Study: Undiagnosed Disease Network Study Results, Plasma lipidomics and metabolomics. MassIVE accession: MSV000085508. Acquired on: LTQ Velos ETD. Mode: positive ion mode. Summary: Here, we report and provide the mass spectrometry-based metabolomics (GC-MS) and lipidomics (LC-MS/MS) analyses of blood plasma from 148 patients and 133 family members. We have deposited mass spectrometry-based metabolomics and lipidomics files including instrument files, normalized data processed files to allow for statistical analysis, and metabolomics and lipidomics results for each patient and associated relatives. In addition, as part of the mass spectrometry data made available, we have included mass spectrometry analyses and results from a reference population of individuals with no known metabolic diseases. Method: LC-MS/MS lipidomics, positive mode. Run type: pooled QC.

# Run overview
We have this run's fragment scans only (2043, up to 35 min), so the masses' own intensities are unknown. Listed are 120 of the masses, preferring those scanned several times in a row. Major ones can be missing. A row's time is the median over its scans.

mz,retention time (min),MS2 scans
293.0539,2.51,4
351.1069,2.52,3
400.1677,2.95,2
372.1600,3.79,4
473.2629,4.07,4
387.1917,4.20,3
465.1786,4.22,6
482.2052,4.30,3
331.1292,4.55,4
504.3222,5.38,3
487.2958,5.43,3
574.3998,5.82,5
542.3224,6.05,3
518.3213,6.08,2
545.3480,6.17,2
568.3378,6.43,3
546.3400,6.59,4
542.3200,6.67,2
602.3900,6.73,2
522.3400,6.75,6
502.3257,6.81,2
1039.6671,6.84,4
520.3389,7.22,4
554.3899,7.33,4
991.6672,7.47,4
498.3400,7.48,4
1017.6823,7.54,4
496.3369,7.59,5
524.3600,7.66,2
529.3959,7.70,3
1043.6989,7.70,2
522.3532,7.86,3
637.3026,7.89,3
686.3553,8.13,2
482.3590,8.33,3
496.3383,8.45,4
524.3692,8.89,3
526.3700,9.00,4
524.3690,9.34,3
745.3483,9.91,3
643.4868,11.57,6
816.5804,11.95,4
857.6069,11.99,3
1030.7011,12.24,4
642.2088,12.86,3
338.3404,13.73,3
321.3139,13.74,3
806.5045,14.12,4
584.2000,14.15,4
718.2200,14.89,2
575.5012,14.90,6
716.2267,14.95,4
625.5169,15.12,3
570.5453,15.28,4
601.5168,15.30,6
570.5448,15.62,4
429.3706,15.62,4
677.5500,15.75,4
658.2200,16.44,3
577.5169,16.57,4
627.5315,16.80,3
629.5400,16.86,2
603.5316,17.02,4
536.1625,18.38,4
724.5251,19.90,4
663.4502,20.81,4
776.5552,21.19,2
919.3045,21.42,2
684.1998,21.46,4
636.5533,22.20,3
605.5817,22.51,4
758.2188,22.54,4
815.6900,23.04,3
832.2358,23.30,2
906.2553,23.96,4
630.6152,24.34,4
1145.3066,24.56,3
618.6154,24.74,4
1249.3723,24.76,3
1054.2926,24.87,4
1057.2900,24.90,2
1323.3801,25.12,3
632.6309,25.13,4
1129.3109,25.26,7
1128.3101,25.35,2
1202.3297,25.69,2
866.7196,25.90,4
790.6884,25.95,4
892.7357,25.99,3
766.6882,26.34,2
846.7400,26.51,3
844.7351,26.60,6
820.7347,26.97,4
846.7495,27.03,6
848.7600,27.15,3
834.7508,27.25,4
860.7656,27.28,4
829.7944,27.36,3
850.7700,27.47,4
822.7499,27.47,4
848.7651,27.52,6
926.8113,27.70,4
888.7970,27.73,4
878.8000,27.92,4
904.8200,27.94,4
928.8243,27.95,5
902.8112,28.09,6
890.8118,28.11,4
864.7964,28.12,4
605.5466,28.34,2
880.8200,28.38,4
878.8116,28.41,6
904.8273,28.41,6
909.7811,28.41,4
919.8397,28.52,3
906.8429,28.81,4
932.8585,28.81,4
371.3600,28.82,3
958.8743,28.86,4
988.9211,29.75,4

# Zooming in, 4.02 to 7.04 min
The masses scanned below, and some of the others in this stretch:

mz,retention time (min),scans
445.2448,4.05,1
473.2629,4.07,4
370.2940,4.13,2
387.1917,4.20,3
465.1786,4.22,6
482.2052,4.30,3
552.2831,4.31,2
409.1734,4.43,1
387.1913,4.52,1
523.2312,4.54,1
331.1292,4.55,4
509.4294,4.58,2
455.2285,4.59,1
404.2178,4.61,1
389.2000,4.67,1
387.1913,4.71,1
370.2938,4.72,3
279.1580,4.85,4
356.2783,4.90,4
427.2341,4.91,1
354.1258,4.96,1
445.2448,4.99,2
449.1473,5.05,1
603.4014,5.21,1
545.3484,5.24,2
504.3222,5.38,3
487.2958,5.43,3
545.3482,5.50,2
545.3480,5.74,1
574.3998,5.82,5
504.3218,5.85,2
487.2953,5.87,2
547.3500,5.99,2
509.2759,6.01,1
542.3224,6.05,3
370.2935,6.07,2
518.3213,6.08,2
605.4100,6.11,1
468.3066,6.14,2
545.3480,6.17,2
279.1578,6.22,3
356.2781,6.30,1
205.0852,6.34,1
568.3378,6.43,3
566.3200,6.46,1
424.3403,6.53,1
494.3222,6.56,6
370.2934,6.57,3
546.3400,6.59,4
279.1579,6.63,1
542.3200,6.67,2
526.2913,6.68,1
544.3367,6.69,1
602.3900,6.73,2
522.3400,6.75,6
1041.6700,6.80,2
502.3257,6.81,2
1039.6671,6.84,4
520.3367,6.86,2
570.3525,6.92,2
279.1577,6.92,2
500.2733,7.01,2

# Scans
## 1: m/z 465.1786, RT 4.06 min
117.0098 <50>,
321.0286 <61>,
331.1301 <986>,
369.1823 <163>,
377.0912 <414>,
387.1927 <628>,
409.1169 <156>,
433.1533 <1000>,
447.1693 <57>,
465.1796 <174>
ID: Mass differences fit CH4O to 433.1533, C4H8 to 409.1169. Candidate ion formulas, none certain: C27H30O5P+ 0.09.

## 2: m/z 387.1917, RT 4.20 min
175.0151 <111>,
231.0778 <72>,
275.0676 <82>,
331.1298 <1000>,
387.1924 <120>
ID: Mass differences fit C4H8 to 331.1298. Candidate ion formulas, none certain: C19H32O6P+ 0.29. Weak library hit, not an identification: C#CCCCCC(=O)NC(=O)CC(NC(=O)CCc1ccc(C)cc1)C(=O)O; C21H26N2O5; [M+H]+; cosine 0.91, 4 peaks.

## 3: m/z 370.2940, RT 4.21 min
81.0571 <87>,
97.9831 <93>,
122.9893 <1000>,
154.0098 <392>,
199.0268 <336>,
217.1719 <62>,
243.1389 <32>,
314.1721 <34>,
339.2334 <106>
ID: Best ion formula, uncertain: C21H40NO4+. This scan alone may not settle the call.

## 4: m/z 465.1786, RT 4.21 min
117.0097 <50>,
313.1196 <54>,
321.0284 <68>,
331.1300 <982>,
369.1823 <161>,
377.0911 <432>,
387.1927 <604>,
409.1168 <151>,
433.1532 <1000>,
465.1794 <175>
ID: Mass differences fit CH4O to 433.1532, C4H8 to 409.1168. Candidate ion formulas, none certain: C20H35O8P2+ 0.42.

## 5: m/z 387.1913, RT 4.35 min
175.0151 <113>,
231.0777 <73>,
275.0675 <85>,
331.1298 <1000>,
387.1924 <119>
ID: Mass differences fit C4H8 to 331.1298. Candidate ion formulas, none certain: C19H32O6P+ 0.48. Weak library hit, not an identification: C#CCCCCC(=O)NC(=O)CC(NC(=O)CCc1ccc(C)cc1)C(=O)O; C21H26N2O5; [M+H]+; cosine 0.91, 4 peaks.

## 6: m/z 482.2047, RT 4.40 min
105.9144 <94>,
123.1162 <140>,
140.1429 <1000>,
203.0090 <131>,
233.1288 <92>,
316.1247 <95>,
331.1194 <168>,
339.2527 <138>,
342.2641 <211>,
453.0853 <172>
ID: Small ions: 140.1429 C9H18N+, 123.1162 C9H15+.

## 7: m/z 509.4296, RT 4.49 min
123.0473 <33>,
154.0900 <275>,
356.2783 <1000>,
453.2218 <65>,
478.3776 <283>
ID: Candidate ion formulas, none certain: C30H57N2O4+ 0.37.

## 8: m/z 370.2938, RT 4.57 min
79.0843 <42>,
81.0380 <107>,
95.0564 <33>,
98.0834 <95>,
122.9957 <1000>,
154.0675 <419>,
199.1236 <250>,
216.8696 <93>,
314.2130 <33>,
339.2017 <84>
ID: Best ion formula, uncertain: C21H40NO4+. This scan alone may not settle the call.

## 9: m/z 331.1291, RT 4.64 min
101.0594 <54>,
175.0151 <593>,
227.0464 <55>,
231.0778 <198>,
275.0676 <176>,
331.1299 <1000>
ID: Best ion formula, uncertain: C15H24O6P+.
Annotated peaks:
  331.1299 = C15H24O6P+ precursor
  275.0676 = C11H16O6P+ (loss of C4H8)
  231.0778 = C10H16O4P+
  227.0464 = C10H12O4P+
  175.0151 = C6H8O4P+
  101.0594 = C5H9O2+
Structure candidates for C15H23O6P [M+H]+, most likely first:
  CCCCOP(=O)(OCC1(CO)COC1)Oc1ccccc1 (in silico) (15%)
  other (85%)

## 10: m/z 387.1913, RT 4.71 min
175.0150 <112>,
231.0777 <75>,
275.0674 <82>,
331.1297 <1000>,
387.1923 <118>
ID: Mass differences fit C4H8 to 331.1297. Candidate ion formulas, none certain: C19H32O6P+ 0.48. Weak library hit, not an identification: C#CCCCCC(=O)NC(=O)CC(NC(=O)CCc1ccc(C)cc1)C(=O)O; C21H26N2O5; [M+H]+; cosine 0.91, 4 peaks.

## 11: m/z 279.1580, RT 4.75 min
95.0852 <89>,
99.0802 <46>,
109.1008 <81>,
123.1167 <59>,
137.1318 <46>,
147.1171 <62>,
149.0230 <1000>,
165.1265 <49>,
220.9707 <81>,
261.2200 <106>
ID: C16H23O4+; most likely C16H22O4 as [M+H]+. No structure assigned. Likely class: Benzene and substituted derivatives.
Annotated peaks:
  165.1265 = C11H17O+
  149.0230 = C8H5O3+
  147.1171 = C11H15+
  137.1318 = C10H17+
  123.1167 = C9H15+
  109.1008 = C8H13+
  99.0802 = C6H11O+
  95.0852 = C7H11+

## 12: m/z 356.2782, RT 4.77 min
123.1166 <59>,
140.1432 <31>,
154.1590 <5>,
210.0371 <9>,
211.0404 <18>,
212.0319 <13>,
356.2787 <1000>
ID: C20H38NO4+; most likely C20H37NO4 as [M+H]+. No structure assigned. Likely class: Fatty Acyls.
Annotated peaks:
  356.2787 = C20H38NO4+ precursor
  154.1590 = C10H20N+
  140.1432 = C9H18N+
  123.1166 = C9H15+
Structure candidates for C20H37NO4 [M+H]+, most likely first:
  CN1C(C)(C)CC(OC(=O)CCCCCCCCC(=O)O)CC1(C)C (7%)
  CN1CCC(OC(=O)CCCCCCCCC(=O)O)C(C)(C)C1(C)C (4%)
  CN1C(C)(C)CCC(OC(=O)CCCCCCCCC(=O)O)C1(C)C (3%)
  other (86%)

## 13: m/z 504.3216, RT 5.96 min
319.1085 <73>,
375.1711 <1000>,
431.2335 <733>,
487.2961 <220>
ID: Best ion formula, uncertain: C29H47NO4P+.
Annotated peaks:
  487.2961 = C29H44O4P+ (loss of NH3)
  431.2335 = C25H36O4P+ (loss of C4H11N)
  375.1711 = C21H28O4P+
  319.1085 = C17H20O4P+
Structure candidates for C29H43O4P [M+NH4]+, most likely first:
  CC(C)(C)c1cc2c(c(C(C)(C)C)c1)OP(=O)(O)Oc1c(cc(C(C)(C)C)cc1C(C)(C)C)C2 (47%)
  other (53%)

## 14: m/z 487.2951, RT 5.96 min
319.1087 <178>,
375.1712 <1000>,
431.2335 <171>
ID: Tentatively CC(C)(C)c1cc2c(c(C(C)(C)C)c1)OP(=O)(O)Oc1c(cc(C(C)(C)C)cc1C(C)(C)C)C2 (C29H43O4P, [M+H]+). Likely class: Organic phosphoric acids and derivatives.
Annotated peaks:
  431.2335 = C25H36O4P+ (loss of C4H8)
  375.1712 = C21H28O4P+
  319.1087 = C17H20O4P+
Structure candidates for C29H43O4P [M+H]+, most likely first:
  CC(C)(C)c1cc2c(c(C(C)(C)C)c1)OP(=O)(O)Oc1c(cc(C(C)(C)C)cc1C(C)(C)C)C2 (54%)
  CC(C)(C)c1ccc2c(C(C)(C)C)c1Cc1c(C(C)(C)C)ccc(c1C(C)(C)C)OP(=O)(O)O2 (4%)
  COP1(=O)Oc2c(cc(C(C)(C)C)cc2C(C)(C)C)-c2cc(C(C)(C)C)cc(C(C)(C)C)c2O1 (4%)
  CC(C)(C)c1cc2c(c(C(C)(C)C)c1)Cc1c(cc(C(C)(C)C)cc1C(C)(C)C)OP(=O)(O)O2 (4%)
  other (34%)

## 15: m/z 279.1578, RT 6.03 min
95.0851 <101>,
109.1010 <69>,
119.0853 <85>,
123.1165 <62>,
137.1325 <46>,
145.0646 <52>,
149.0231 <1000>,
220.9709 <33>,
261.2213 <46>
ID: C16H23O4+; most likely C16H22O4 as [M+H]+. No structure assigned. Likely class: Benzene and substituted derivatives.
Annotated peaks:
  149.0231 = C8H5O3+
  145.0646 = C10H9O+
  137.1325 = C10H17+
  123.1165 = C9H15+
  119.0853 = C9H11+
  109.1010 = C8H13+
  95.0851 = C7H11+

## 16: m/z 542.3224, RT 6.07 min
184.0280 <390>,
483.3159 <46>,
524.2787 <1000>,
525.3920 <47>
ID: Best ion formula, uncertain: C28H49NO7P+. This scan alone may not settle the call. Much of the strong signal is not assigned to this ion.

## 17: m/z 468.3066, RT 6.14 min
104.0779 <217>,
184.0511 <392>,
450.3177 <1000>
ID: Best ion formula, uncertain: C22H47NO7P+. Much of the strong signal is not assigned to this ion.

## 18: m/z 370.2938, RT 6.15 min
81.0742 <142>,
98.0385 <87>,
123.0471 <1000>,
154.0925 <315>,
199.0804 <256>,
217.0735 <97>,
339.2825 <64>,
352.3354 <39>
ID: Best ion formula, uncertain: C21H40NO4+. This scan alone may not settle the call. Much of the strong signal is not assigned to this ion.

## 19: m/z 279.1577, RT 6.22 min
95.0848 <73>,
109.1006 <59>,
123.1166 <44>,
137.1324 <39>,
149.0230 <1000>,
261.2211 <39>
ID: Tentatively Dibutyl phthalate, CCCCOC(=O)c1ccccc1C(=O)OCCCC or a related isomer (C16H22O4, [M+H]+). Likely class: Benzene and substituted derivatives.
Annotated peaks:
  149.0230 = C8H5O3+
  123.1166 = C9H15+
  109.1006 = C8H13+
  95.0848 = C7H11+

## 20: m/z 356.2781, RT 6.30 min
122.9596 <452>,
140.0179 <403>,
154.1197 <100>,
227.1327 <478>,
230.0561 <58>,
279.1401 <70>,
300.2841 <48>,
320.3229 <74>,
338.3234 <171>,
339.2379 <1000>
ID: Best ion formula, uncertain: C20H38NO4+. Much of the strong signal is not assigned to this ion.

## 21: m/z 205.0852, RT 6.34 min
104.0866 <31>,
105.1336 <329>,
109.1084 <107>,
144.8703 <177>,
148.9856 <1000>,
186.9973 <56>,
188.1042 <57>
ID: Best ion formula, uncertain: C12H13O3+. This scan alone may not settle the call. Much of the strong signal is not assigned to this ion.

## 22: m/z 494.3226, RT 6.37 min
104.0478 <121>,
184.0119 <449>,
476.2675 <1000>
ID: Best ion formula, uncertain: C24H49NO7P+. This scan alone may not settle the call. Much of the strong signal is not assigned to this ion.

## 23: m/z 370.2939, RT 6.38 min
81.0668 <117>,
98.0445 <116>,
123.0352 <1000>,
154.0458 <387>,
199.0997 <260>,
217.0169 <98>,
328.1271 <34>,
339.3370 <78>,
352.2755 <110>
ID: Best ion formula, uncertain: C21H40NO4+. This scan alone may not settle the call. Much of the strong signal is not assigned to this ion.

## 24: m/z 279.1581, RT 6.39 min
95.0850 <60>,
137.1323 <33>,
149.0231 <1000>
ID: Tentatively Dibutyl phthalate, CCCCOC(=O)c1ccccc1C(=O)OCCCC or a related isomer (C16H22O4, [M+H]+). Likely class: Benzene and substituted derivatives.
Annotated peaks:
  149.0231 = C8H5O3+
  95.0850 = C7H11+

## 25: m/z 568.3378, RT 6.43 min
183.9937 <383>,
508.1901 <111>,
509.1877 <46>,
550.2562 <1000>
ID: Ion formula C30H51NO7P+; adduct and structure open. This scan alone may not settle the call. Much of the strong signal is not assigned to this ion.

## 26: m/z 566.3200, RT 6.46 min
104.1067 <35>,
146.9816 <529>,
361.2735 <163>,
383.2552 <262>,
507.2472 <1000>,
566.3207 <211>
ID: Probably LPC 20:4, C28H50NO7P, as [M+Na]+.
Annotated peaks:
  566.3207 = C28H50NNaO7P+ precursor
  507.2472 = C25H41NaO7P+ (loss of C3H9N)
  361.2735 = C23H37O3+
  146.9816 = C2H5NaO4P+

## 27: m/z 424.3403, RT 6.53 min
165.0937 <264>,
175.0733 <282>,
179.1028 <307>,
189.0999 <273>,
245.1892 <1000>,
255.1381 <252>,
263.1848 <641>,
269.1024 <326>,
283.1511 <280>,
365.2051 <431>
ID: Best ion formula, uncertain: C25H46NO4+. This scan alone may not settle the call.

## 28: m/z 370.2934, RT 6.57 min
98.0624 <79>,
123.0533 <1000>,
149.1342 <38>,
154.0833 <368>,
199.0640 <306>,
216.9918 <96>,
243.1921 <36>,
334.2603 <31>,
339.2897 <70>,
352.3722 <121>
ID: Best ion formula, uncertain: C21H40NO4+.

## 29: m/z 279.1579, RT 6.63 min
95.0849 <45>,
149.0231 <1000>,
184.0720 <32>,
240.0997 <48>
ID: Tentatively Dibutyl phthalate, CCCCOC(=O)c1ccccc1C(=O)OCCCC or a related isomer (C16H22O4, [M+H]+). Likely class: Benzene and substituted derivatives.
Annotated peaks:
  149.0231 = C8H5O3+
  95.0849 = C7H11+

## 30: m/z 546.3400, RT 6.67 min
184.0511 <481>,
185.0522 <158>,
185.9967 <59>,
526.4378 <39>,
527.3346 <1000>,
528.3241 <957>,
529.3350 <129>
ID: Tentatively the lipid LPC 20:4 (C28H50NO7P, [M+H]+). What was isolated is the M+2 isotope of that ion.

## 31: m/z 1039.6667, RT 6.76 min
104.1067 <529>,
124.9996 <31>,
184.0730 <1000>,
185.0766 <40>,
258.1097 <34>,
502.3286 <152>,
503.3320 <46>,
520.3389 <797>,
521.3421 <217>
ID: Best ion formula, uncertain: C52H101N2O14P2+. Likely class: Glycerophospholipids.
Annotated peaks:
  184.0730 = C5H15NO4P+
  104.1067 = C5H14NO+

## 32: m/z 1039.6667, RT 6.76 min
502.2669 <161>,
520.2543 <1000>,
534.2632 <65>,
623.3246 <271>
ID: Best ion formula, uncertain: C52H101N2O14P2+. This scan alone may not settle the call. Much of the strong signal is not assigned to this ion.

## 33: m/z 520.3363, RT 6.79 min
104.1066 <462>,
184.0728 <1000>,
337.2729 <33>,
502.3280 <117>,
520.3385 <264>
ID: [M+H]+ of LPC 18:2, C26H50NO7P (rule-based lipid annotation).
Annotated peaks:
  520.3385 = C26H51NO7P+ precursor
  502.3280 = C26H49NO6P+ (loss of H2O)
  184.0728 = C5H15NO4P+
  104.1066 = C5H14NO+

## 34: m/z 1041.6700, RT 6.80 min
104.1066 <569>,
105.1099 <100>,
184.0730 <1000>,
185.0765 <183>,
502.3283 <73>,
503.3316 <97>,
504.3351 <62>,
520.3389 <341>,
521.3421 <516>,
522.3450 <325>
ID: Best ion formula, uncertain: C52H101N2O14P2+. What was isolated is the M+2 isotope of that ion.

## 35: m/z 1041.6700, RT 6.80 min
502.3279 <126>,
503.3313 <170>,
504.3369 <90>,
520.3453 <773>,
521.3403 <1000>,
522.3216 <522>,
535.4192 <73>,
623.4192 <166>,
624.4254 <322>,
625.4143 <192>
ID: Best ion formula, uncertain: C52H101N2O14P2+. What was isolated is the M+2 isotope of that ion.

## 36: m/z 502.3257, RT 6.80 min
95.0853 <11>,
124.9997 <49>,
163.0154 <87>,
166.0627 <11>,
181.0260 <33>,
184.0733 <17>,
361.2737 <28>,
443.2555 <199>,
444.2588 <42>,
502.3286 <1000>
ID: Best ion formula, uncertain: C26H49NO6P+.
Annotated peaks:
  502.3286 = C26H49NO6P+ precursor
  443.2555 = C23H40O6P+ (loss of C3H9N)
  361.2737 = C23H37O3+
  184.0733 = C5H15NO4P+
  181.0260 = C5H10O5P+
  166.0627 = C5H13NO3P+
  163.0154 = C5H8O4P+
  124.9997 = C2H6O4P+
  95.0853 = C7H11+

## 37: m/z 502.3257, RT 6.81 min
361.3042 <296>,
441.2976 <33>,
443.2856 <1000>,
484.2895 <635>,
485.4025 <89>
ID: Best ion formula, uncertain: C26H49NO6P+. This scan alone may not settle the call.

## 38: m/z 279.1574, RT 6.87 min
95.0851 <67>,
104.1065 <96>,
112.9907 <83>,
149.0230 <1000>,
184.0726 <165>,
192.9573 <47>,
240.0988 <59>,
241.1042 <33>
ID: C16H23O4+; most likely C16H22O4 as [M+H]+. No structure assigned. Likely class: Benzene and substituted derivatives. This scan alone may not settle the call.
Annotated peaks:
  149.0230 = C8H5O3+
  95.0851 = C7H11+
Structure candidates for C16H22O4 [M+H]+, most likely first:
  Octyl hydrogen phthalate, CCCCCCCCOC(=O)c1ccccc1C(=O)O (22%)
  Diisobutyl phthalate, CC(C)COC(=O)c1ccccc1C(=O)OCC(C)C (6%)
  Dibutyl phthalate, CCCCOC(=O)c1ccccc1C(=O)OCCCC (5%)
  other (67%)

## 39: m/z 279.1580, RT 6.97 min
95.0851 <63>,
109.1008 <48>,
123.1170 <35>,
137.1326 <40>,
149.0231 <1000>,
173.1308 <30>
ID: Tentatively Dibutyl phthalate, CCCCOC(=O)c1ccccc1C(=O)OCCCC or a related isomer (C16H22O4, [M+H]+). Likely class: Benzene and substituted derivatives.
Annotated peaks:
  149.0231 = C8H5O3+
  137.1326 = C10H17+
  109.1008 = C8H13+
  95.0851 = C7H11+

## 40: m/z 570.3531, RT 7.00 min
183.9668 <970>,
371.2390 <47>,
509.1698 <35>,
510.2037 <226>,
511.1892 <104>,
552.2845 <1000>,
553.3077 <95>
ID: Best ion formula, uncertain: C30H53NO7P+. This scan alone may not settle the call. Much of the strong signal is not assigned to this ion.

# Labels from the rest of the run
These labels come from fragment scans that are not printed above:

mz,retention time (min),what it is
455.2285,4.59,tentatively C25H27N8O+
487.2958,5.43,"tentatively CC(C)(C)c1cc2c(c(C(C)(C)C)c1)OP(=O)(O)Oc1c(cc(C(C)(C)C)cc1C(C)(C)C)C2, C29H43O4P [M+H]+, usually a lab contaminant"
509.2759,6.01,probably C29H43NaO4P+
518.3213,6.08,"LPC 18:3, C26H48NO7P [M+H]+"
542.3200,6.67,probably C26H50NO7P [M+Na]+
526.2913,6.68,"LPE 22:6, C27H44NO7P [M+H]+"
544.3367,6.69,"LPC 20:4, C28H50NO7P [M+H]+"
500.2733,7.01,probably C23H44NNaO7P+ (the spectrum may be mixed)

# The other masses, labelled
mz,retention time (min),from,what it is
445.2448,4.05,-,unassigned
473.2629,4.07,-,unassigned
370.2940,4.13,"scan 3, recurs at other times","tentatively C21H40NO4+ (perhaps background, or a peak's tail)"
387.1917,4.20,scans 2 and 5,unassigned
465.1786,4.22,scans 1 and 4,unassigned
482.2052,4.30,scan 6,unassigned
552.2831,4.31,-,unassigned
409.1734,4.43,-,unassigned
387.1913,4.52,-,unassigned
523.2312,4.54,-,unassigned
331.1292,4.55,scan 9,tentatively C15H24O6P+
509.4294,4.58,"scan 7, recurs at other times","unassigned (perhaps background, or a peak's tail)"
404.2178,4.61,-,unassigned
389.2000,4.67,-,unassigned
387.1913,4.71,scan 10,unassigned
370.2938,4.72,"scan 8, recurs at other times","tentatively C21H40NO4+ (perhaps background, or a peak's tail)"
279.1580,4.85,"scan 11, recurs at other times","probably C16H22O4 [M+H]+ (perhaps background, or a peak's tail)"
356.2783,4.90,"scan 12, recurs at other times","probably C20H37NO4 [M+H]+ (perhaps background, or a peak's tail)"
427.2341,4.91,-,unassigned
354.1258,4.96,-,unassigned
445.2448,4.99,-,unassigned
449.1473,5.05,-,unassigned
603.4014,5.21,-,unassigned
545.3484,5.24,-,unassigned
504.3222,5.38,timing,"probably [M+NH4]+ of the molecule that gives 487.2958 (C29H43O4P), usually a lab contaminant"
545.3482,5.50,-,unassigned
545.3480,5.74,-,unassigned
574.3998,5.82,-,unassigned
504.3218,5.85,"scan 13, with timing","probably [M+NH4]+ of the molecule that gives 487.2953 (C29H43O4P), usually a lab contaminant"
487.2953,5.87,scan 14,"tentatively CC(C)(C)c1cc2c(c(C(C)(C)C)c1)OP(=O)(O)Oc1c(cc(C(C)(C)C)cc1C(C)(C)C)C2, C29H43O4P [M+H]+, usually a lab contaminant"
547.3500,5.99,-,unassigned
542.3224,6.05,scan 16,tentatively C28H49NO7P+ (the spectrum may be mixed)
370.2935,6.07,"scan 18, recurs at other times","tentatively C21H40NO4+ (the spectrum may be mixed) (perhaps background, or a peak's tail)"
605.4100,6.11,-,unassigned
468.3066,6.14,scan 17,tentatively C22H47NO7P+ (the spectrum may be mixed)
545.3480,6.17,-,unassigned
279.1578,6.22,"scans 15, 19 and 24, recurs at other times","tentatively Dibutyl phthalate or an isomer, C16H22O4 [M+H]+, usually a lab contaminant (perhaps background, or a peak's tail)"
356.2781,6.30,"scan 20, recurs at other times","tentatively C20H38NO4+ (the spectrum may be mixed) (perhaps background, or a peak's tail)"
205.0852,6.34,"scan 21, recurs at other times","tentatively C12H13O3+ (the spectrum may be mixed) (perhaps background, or a peak's tail)"
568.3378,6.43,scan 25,probably C30H51NO7P+ (the spectrum may be mixed)
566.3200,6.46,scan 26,"likely LPC 20:4, C28H50NO7P [M+Na]+"
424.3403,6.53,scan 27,tentatively C25H46NO4+
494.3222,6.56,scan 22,tentatively C24H49NO7P+ (the spectrum may be mixed)
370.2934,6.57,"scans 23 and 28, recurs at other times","tentatively C21H40NO4+ (the spectrum may be mixed) (perhaps background, or a peak's tail)"
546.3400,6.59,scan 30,perhaps an isotope peak of C28H51NO7P+
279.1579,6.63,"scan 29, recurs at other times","tentatively Dibutyl phthalate or an isomer, C16H22O4 [M+H]+, usually a lab contaminant (perhaps background, or a peak's tail)"
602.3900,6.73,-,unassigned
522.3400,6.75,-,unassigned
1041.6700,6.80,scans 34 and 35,perhaps an isotope peak of C52H101N2O14P2+
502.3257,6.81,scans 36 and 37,tentatively C26H49NO6P+
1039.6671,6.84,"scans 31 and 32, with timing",probably [2M+H]+ of the molecule that gives 520.3367 (LPC 18:2)
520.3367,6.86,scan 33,"LPC 18:2, C26H50NO7P [M+H]+"
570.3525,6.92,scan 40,tentatively C30H53NO7P+ (the spectrum may be mixed)
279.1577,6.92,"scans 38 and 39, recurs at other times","tentatively Dibutyl phthalate or an isomer, C16H22O4 [M+H]+, usually a lab contaminant (perhaps background, or a peak's tail)"

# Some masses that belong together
- At 5.43 min, 2 masses probably come from one molecule, tentatively CC(C)(C)c1cc2c(c(C(C)(C)C)c1)OP(=O)(O)Oc1c(cc(C(C)(C)C)cc1C(C)(C)C)C2 (C29H43O4P), usually a lab contaminant: 487.2958 [M+H]+ and 504.3222 [M+NH4]+.
- At 5.87 min, 2 masses probably come from one molecule, tentatively CC(C)(C)c1cc2c(c(C(C)(C)C)c1)OP(=O)(O)Oc1c(cc(C(C)(C)C)cc1C(C)(C)C)C2 (C29H43O4P), usually a lab contaminant: 487.2953 [M+H]+ and 504.3218 [M+NH4]+.
- At 6.86 min, 2 masses probably come from one molecule, LPC 18:2 (C26H50NO7P): 520.3367 [M+H]+ and 1039.6671 [2M+H]+.